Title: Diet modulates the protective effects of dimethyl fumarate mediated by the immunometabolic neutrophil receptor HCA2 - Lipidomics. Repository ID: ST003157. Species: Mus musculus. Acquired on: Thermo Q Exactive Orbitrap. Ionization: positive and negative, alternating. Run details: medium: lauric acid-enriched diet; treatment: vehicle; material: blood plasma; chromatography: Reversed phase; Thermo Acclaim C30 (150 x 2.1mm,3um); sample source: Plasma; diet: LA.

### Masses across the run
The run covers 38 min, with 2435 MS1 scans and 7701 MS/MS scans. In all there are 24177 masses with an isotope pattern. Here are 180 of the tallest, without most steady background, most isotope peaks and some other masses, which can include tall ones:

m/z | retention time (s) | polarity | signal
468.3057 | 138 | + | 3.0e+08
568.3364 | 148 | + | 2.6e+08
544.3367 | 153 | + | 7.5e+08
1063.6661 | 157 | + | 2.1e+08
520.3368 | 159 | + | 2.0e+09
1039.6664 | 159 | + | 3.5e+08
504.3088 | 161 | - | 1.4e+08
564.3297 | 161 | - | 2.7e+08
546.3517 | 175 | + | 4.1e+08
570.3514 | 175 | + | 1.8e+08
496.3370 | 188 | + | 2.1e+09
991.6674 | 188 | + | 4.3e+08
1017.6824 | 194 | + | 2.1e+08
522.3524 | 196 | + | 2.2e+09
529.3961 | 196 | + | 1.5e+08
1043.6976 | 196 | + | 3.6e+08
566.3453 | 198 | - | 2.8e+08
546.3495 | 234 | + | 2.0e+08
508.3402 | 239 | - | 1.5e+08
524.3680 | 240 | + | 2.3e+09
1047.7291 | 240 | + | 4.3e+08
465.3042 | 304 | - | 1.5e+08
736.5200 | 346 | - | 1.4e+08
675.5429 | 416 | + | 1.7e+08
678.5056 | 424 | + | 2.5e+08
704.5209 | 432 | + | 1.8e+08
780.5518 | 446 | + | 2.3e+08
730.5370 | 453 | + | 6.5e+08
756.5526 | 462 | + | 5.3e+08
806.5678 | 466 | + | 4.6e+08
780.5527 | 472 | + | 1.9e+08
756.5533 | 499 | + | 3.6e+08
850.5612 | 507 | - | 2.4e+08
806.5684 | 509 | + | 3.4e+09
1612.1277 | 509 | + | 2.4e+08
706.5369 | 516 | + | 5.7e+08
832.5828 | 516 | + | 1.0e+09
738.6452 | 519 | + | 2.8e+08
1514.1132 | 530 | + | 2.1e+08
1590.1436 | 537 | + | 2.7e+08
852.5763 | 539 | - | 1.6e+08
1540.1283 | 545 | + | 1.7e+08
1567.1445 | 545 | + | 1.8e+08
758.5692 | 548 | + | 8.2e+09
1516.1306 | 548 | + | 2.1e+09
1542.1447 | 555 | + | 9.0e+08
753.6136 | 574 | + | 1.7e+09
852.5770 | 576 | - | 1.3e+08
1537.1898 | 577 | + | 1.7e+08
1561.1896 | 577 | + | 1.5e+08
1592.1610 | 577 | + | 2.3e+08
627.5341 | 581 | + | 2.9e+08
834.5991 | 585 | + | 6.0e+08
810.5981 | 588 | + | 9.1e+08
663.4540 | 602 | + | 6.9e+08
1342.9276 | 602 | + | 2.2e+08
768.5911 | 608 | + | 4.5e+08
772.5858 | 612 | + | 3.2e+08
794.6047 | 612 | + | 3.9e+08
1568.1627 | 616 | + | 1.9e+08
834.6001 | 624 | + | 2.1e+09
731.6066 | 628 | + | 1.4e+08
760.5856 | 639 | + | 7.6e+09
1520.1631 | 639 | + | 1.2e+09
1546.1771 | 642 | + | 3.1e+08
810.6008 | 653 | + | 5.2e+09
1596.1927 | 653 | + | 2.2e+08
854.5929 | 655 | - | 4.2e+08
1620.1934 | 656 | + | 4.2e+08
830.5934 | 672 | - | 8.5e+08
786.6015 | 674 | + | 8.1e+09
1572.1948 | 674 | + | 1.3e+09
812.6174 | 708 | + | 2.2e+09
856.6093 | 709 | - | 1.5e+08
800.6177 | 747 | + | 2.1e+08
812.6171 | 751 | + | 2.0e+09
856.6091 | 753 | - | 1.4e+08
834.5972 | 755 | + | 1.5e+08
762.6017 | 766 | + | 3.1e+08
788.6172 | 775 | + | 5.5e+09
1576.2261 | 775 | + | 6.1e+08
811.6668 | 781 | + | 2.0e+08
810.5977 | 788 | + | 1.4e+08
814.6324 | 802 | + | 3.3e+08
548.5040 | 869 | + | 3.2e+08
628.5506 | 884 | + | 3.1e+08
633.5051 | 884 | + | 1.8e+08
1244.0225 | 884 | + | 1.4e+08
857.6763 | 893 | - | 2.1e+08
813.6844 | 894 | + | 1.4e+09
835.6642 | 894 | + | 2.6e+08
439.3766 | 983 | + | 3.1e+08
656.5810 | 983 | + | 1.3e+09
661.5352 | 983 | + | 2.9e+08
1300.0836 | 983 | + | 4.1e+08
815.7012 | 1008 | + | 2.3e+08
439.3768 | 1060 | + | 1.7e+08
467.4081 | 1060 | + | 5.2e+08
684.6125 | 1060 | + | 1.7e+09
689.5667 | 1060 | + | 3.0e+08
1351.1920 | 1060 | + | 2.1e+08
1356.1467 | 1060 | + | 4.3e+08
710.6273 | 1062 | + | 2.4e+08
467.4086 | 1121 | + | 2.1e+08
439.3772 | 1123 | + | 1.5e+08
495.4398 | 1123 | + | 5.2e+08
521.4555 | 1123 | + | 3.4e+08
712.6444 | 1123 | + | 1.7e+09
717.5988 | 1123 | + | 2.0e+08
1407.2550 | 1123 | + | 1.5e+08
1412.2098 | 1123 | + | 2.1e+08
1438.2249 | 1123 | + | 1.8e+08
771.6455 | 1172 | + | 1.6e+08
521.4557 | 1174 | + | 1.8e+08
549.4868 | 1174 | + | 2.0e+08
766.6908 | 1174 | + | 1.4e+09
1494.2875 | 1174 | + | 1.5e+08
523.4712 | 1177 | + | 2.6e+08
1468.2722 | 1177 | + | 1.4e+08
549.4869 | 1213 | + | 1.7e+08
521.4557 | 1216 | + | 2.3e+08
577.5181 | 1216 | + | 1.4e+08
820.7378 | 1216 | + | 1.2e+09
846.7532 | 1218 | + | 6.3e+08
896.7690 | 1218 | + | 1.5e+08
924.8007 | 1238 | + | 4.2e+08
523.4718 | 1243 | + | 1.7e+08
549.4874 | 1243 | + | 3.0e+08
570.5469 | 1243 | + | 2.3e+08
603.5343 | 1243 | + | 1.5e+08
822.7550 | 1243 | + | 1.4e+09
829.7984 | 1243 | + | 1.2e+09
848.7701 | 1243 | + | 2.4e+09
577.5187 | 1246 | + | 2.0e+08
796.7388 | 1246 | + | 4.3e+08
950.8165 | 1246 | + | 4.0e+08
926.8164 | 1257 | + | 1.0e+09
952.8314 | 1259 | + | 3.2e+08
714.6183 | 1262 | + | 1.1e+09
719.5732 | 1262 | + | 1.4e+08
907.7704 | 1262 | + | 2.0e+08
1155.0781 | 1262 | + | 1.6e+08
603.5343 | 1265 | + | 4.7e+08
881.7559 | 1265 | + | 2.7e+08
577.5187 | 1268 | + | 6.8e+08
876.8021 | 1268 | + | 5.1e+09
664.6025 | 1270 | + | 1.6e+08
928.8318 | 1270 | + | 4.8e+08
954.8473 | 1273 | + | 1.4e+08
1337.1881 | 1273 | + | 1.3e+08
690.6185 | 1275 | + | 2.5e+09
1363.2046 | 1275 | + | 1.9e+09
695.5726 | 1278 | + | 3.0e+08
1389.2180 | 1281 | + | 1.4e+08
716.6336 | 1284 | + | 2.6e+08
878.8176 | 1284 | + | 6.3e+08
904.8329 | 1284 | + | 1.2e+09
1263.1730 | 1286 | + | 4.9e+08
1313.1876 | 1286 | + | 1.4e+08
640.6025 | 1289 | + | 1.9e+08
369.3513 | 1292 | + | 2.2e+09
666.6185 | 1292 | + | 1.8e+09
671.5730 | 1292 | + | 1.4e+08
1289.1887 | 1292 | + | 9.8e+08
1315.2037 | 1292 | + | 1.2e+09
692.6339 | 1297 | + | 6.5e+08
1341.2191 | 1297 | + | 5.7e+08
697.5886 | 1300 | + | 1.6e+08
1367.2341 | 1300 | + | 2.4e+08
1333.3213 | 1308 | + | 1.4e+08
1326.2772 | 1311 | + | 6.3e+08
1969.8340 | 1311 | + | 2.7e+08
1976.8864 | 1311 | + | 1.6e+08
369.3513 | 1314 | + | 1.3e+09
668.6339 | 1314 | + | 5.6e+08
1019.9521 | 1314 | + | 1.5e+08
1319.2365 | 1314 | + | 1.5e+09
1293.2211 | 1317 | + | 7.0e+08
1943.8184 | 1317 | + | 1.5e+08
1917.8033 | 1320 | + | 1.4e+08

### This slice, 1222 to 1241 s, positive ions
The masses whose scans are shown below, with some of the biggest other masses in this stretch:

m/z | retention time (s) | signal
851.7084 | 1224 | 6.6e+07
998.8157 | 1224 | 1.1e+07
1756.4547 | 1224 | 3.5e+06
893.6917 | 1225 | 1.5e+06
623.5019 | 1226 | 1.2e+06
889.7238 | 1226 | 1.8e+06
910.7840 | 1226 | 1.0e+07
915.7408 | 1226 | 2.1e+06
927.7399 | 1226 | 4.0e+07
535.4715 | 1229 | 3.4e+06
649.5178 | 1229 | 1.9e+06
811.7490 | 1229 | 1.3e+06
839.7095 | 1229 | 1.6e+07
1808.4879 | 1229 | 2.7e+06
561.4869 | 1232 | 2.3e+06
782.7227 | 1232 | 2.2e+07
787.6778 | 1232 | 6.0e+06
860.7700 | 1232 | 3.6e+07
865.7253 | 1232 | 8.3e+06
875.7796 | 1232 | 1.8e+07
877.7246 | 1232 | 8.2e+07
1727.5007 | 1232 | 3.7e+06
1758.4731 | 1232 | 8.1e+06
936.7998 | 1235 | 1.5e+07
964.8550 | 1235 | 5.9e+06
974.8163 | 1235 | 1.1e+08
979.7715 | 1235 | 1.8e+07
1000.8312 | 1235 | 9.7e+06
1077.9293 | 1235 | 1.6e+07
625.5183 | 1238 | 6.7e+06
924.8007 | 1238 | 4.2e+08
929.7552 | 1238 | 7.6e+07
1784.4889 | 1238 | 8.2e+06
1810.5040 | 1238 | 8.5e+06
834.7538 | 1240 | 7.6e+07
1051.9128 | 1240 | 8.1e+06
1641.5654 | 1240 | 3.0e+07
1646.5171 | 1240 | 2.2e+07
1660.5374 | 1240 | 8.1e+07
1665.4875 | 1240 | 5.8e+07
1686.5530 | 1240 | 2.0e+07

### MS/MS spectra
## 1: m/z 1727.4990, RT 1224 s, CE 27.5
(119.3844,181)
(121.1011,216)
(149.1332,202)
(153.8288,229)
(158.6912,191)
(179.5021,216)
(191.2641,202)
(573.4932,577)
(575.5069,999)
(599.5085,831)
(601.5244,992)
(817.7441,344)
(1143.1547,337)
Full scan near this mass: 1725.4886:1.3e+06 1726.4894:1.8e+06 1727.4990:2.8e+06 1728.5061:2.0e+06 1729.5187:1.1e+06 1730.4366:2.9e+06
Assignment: Ion formula probably C110H200NO12+. Another ion of the same compound would help confirm this. Much of the strong signal is not assigned to this ion.

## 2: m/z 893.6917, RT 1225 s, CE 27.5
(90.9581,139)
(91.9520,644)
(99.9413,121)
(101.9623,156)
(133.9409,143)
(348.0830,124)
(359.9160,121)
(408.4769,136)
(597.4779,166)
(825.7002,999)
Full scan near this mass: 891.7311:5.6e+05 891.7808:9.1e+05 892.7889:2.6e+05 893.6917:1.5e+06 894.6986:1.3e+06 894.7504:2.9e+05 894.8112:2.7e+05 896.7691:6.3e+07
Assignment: Ion formula probably C55H98KO6+. Another ion of the same compound would help confirm this. Much of the strong signal is not assigned to this ion.

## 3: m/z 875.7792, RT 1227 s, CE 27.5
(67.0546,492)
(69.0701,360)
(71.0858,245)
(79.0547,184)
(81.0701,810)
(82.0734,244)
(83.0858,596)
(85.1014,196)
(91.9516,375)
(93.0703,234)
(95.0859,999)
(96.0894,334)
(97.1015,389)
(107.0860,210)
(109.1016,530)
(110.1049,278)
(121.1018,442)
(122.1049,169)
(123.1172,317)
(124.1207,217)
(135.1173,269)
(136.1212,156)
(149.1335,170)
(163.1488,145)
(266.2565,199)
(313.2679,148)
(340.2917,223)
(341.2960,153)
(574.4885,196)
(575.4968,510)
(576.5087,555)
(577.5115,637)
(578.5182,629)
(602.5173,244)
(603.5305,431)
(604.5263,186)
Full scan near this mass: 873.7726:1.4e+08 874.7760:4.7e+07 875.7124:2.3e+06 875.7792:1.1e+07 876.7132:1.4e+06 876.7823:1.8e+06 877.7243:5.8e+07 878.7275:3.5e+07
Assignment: The ion is C54H103N2O6+. Another ion of the same compound would help confirm this.
Peak assignments:
- 67.0546 C5H7+
- 69.0701 C5H9+
- 71.0858 C5H11+
- 79.0547 C6H7+
- 81.0701 C6H9+
- 83.0858 C6H11+
- 85.1014 C6H13+
- 93.0703 C7H9+
- 95.0859 C7H11+
- 97.1015 C7H13+
- 107.0860 C8H11+
- 109.1016 C8H13+
- 121.1018 C9H13+
- 123.1172 C9H15+
- 135.1173 C10H15+
- 149.1335 C11H17+
- 163.1488 C12H19+
- 313.2679 C21H33N2+
- 341.2960 C23H37N2+
- 574.4885 C36H64NO4+
- 575.4968 C32H67N2O6+
- 577.5115 C32H69N2O6+
- 578.5182 C36H68NO4+
- 602.5173 C38H68NO4+
- 603.5305 C34H71N2O6+
- 604.5263 C38H70NO4+

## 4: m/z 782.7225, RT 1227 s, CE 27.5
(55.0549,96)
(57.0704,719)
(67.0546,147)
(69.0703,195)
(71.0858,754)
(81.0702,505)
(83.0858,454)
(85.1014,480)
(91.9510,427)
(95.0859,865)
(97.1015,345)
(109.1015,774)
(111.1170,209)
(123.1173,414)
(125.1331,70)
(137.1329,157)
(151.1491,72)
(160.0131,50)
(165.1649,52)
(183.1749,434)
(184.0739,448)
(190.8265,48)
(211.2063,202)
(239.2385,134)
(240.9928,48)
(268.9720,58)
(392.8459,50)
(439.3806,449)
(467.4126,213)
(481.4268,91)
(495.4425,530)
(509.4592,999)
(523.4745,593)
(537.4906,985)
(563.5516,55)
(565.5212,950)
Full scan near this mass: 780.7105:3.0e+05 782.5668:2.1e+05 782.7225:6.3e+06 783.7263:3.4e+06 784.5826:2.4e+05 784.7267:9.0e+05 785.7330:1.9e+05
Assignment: Lipid: TG 45:0 (C48H92O6, [M+NH4]+).
Peak assignments:
- 55.0549 C4H7+
- 57.0704 C4H9+
- 67.0546 C5H7+
- 69.0703 C5H9+
- 71.0858 C5H11+
- 81.0702 C6H9+
- 83.0858 C6H11+
- 85.1014 C6H13+
- 95.0859 C7H11+
- 97.1015 C7H13+
- 109.1015 C8H13+
- 111.1170 C8H15+
- 123.1173 C9H15+
- 125.1331 C9H17+
- 137.1329 C10H17+
- 151.1491 C11H19+
- 165.1649 C12H21+
- 183.1749 C12H23O+
- 211.2063 C14H27O+
- 239.2385 C16H31O+
- 439.3806 C27H51O4+
- 467.4126 C29H55O4+
- 481.4268 C30H57O4+
- 495.4425 C31H59O4+
- 509.4592 C32H61O4+
- 523.4745 C33H63O4+
- 537.4906 C34H65O4+
- 565.5212 C36H69O4+

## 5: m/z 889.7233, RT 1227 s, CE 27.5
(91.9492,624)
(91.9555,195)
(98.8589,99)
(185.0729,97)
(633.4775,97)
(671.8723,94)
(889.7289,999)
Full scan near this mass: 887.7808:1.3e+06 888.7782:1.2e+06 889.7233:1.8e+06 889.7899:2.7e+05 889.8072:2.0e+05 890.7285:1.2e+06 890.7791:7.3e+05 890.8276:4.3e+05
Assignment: The ion is C56H98NaO6+. Another ion of the same compound would help confirm this.

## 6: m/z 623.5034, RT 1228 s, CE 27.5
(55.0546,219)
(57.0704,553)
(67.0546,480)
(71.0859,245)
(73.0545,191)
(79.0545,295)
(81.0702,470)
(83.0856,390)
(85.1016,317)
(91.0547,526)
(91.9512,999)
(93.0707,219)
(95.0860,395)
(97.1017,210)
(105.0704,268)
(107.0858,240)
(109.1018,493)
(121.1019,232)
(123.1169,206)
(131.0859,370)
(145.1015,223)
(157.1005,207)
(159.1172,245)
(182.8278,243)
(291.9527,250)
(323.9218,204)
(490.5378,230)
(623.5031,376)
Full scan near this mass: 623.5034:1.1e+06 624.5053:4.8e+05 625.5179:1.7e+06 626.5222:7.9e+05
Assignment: The ion is C41H67O4+. Class: Glycerolipids. A better scan would help confirm this.
Peak assignments:
- 55.0546 C4H7+
- 57.0704 C4H9+
- 67.0546 C5H7+
- 71.0859 C5H11+
- 79.0545 C6H7+
- 81.0702 C6H9+
- 83.0856 C6H11+
- 85.1016 C6H13+
- 91.0547 C7H7+
- 93.0707 C7H9+
- 95.0860 C7H11+
- 97.1017 C7H13+
- 105.0704 C8H9+
- 107.0858 C8H11+
- 109.1018 C8H13+
- 121.1019 C9H13+
- 123.1169 C9H15+
- 131.0859 C10H11+
- 145.1015 C11H13+
- 157.1005 C12H13+
- 159.1172 C12H15+
- 623.5031 C41H67O4+ (precursor)

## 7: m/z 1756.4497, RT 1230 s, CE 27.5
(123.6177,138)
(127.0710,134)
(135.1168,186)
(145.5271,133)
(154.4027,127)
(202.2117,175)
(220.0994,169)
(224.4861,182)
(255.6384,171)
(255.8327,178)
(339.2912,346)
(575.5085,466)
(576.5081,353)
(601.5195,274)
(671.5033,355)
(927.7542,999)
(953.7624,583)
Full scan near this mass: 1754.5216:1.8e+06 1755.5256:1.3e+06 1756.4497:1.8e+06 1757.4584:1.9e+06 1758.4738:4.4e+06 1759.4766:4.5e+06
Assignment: Ion formula probably C112H196NaO12+. Another ion of the same compound would help confirm this. Much of the strong signal is not assigned to this ion.

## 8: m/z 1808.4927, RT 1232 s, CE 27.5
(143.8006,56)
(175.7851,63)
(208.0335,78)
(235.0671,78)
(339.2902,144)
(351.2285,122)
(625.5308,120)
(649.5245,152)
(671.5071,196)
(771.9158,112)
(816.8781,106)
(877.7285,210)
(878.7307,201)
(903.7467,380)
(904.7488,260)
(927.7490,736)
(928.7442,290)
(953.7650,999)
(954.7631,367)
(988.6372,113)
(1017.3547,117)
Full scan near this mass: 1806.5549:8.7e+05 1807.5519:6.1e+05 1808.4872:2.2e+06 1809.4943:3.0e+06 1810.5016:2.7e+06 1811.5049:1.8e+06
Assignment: The ion is C116H200NaO12+. Another ion of the same compound would help confirm this. Much of the strong signal is not assigned to this ion.

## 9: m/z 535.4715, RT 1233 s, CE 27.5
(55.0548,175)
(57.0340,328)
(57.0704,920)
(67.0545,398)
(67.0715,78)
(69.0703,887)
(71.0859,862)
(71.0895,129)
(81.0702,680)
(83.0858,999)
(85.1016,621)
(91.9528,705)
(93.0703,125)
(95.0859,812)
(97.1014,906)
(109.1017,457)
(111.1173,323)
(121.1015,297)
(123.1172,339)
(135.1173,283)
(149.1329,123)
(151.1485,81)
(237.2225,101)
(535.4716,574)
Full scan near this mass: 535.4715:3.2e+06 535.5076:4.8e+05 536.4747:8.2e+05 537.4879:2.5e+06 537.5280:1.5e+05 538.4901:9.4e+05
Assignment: Likely formula C34H64O5 ([M+H-H2O]+, ion C34H63O4+). Class: Glycerolipids.
Peak assignments:
- 55.0548 C4H7+
- 57.0340 C3H5O+
- 57.0704 C4H9+
- 67.0545 C5H7+
- 69.0703 C5H9+
- 71.0859 C5H11+
- 81.0702 C6H9+
- 83.0858 C6H11+
- 85.1016 C6H13+
- 93.0703 C7H9+
- 95.0859 C7H11+
- 97.1014 C7H13+
- 109.1017 C8H13+
- 111.1173 C8H15+
- 121.1015 C9H13+
- 123.1172 C9H15+
- 135.1173 C10H15+
- 149.1329 C11H17+
- 151.1485 C11H19+
- 237.2225 C16H29O+
- 535.4716 C34H63O4+ (precursor)

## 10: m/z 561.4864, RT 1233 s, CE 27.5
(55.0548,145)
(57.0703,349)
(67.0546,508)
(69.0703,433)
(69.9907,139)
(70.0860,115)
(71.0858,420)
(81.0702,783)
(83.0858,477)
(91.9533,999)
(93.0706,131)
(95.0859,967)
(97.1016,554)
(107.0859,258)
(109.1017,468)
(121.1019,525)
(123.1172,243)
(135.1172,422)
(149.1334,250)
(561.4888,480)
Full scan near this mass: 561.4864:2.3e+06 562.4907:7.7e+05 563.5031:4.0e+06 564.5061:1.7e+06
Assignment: The ion is C36H65O4+. A better scan would help confirm this.
Peak assignments:
- 55.0548 C4H7+
- 57.0703 C4H9+
- 67.0546 C5H7+
- 69.0703 C5H9+
- 71.0858 C5H11+
- 81.0702 C6H9+
- 83.0858 C6H11+
- 93.0706 C7H9+
- 95.0859 C7H11+
- 97.1016 C7H13+
- 107.0859 C8H11+
- 109.1017 C8H13+
- 121.1019 C9H13+
- 123.1172 C9H15+
- 135.1172 C10H15+
- 149.1334 C11H17+
- 561.4888 C36H65O4+ (precursor)

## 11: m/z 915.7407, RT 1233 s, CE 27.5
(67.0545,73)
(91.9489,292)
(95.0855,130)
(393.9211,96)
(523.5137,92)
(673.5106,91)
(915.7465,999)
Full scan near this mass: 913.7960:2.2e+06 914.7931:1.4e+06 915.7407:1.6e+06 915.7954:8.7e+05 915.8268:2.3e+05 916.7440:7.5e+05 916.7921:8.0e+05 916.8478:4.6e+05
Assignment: The ion is C58H100NaO6+. Another ion of the same compound would help confirm this.

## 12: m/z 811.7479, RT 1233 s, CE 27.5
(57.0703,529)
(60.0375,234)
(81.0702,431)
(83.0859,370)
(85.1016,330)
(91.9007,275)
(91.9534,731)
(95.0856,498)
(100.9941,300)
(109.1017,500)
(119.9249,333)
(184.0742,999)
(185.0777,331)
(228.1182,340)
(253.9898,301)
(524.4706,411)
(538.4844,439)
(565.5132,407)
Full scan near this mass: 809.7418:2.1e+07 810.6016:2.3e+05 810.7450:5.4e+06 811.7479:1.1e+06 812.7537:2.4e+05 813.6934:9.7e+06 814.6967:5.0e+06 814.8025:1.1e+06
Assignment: Low-mass fragments fit 109.1017 C8H13+, 85.1016 C6H13+, 83.0859 C6H11+, 81.0702 C6H9+, 57.0703 C4H9+. No formula scored well. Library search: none.

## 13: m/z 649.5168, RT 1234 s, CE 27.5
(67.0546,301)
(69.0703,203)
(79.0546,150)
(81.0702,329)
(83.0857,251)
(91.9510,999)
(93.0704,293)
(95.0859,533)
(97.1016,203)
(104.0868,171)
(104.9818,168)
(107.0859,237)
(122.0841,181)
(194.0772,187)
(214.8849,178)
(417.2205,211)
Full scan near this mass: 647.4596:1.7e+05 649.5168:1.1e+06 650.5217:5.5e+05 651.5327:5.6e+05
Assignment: The ion is C43H69O4+. Class: Glycerolipids. A better scan would help confirm this.
Peak assignments:
- 67.0546 C5H7+
- 69.0703 C5H9+
- 79.0546 C6H7+
- 81.0702 C6H9+
- 83.0857 C6H11+
- 93.0704 C7H9+
- 95.0859 C7H11+
- 97.1016 C7H13+
- 107.0859 C8H11+

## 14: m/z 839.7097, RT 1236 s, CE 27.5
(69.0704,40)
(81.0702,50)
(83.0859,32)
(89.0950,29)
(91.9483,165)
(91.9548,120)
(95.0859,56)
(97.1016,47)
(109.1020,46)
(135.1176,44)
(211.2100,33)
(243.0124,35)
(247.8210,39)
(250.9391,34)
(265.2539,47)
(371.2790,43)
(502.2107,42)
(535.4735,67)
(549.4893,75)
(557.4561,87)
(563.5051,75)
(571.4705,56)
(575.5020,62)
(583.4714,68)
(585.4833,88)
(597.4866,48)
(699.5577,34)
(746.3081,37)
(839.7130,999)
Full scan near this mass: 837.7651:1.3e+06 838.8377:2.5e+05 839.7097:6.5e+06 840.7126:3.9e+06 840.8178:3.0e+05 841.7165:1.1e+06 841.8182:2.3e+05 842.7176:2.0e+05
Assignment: The ion is C52H96NaO6+. Class: Glycerolipids. A better scan would help confirm this.
Peak assignments:
- 69.0704 C5H9+
- 81.0702 C6H9+
- 83.0859 C6H11+
- 89.0950 C5H13O+
- 95.0859 C7H11+
- 97.1016 C7H13+
- 109.1020 C8H13+
- 135.1176 C10H15+
- 265.2539 C18H33O+
- 583.4714 C36H64NaO4+
- 585.4833 C36H66NaO4+
- 597.4866 C37H66NaO4+
- 699.5577 C42H76NaO6+
- 839.7130 C52H96NaO6+ (precursor)

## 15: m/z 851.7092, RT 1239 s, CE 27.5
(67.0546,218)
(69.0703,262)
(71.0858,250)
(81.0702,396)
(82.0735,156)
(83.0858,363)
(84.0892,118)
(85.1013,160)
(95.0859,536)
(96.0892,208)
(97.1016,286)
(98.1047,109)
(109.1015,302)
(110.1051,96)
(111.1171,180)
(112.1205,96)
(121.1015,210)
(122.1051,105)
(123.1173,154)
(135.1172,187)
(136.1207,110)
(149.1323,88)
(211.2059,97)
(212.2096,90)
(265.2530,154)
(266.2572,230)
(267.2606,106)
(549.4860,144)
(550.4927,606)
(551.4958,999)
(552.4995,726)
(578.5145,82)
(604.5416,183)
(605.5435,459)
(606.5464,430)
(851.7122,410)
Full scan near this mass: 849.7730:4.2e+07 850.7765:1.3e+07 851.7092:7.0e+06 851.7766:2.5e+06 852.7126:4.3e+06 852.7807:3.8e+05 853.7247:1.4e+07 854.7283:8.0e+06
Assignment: Ion formula probably C53H96NaO6+. A better scan would help confirm this.
Peak assignments:
- 67.0546 C5H7+
- 69.0703 C5H9+
- 71.0858 C5H11+
- 81.0702 C6H9+
- 83.0858 C6H11+
- 85.1013 C6H13+
- 95.0859 C7H11+
- 97.1016 C7H13+
- 109.1015 C8H13+
- 111.1171 C8H15+
- 121.1015 C9H13+
- 123.1173 C9H15+
- 135.1172 C10H15+
- 149.1323 C11H17+
- 211.2059 C14H27O+
- 851.7122 C53H96NaO6+ (precursor)

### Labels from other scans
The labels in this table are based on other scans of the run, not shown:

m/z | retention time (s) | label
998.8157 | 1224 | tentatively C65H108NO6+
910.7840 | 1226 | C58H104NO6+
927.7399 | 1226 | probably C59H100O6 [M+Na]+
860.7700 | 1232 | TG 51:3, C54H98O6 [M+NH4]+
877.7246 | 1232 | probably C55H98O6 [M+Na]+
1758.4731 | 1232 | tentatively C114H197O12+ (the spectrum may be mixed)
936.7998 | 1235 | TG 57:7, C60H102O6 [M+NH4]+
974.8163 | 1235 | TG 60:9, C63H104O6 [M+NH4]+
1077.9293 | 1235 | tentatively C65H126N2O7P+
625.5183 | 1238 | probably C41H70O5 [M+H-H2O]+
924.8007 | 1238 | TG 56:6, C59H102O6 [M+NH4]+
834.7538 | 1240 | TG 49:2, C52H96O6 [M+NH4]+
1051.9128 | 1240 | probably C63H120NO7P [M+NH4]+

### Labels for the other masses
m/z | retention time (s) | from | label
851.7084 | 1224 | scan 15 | tentatively C53H96NaO6+
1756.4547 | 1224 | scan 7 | tentatively C112H196NaO12+ (the spectrum may be mixed)
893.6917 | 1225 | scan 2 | tentatively C55H98KO6+ (the spectrum may be mixed)
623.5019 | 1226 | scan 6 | probably C41H67O4+
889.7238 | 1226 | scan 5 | probably C56H98NaO6+
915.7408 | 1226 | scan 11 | probably C58H100NaO6+
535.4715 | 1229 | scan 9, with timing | C34H63O4+, probably an in-source fragment of the molecule that gives 839.7095 (C52H96NaO6+)
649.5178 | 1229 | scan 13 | probably C43H69O4+
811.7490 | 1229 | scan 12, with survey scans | probably an isotope peak of 808.7385
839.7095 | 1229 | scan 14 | probably C52H96NaO6+
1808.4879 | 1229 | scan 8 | probably C116H200NaO12+ (the spectrum may be mixed)
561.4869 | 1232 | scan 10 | probably C36H65O4+
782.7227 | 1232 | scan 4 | TG 45:0, C48H92O6 [M+NH4]+
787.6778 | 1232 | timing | probably [M+Na]+ of the molecule that gives 782.7227 (TG 45:0)
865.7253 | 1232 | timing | probably [M+Na]+ of the molecule that gives 860.7700 (TG 51:3)
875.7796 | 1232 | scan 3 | probably C54H103N2O6+
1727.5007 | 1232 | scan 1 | tentatively C110H200NO12+ (the spectrum may be mixed)
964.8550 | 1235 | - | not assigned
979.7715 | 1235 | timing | probably [M+Na]+ of the molecule that gives 974.8163 (TG 60:9)
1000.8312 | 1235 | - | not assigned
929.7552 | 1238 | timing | probably [M+Na]+ of the molecule that gives 924.8007 (TG 56:6)
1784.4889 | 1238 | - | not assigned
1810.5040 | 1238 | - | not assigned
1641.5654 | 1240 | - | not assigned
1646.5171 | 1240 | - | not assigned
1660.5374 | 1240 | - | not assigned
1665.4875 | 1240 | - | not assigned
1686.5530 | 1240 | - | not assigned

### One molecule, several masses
- At 1232 s, 2 masses probably come from one molecule, TG 45:0 (C48H92O6): 782.7227 [M+NH4]+ and 787.6778 [M+Na]+.
- At 1232 s, 2 masses probably come from one molecule, TG 51:3 (C54H98O6): 860.7700 [M+NH4]+ and 865.7253 [M+Na]+.
- At 1235 s, 2 masses probably come from one molecule, TG 60:9 (C63H104O6): 974.8163 [M+NH4]+ and 979.7715 [M+Na]+.
- At 1238 s, 2 masses probably come from one molecule, TG 56:6 (C59H102O6): 924.8007 [M+NH4]+ and 929.7552 [M+Na]+.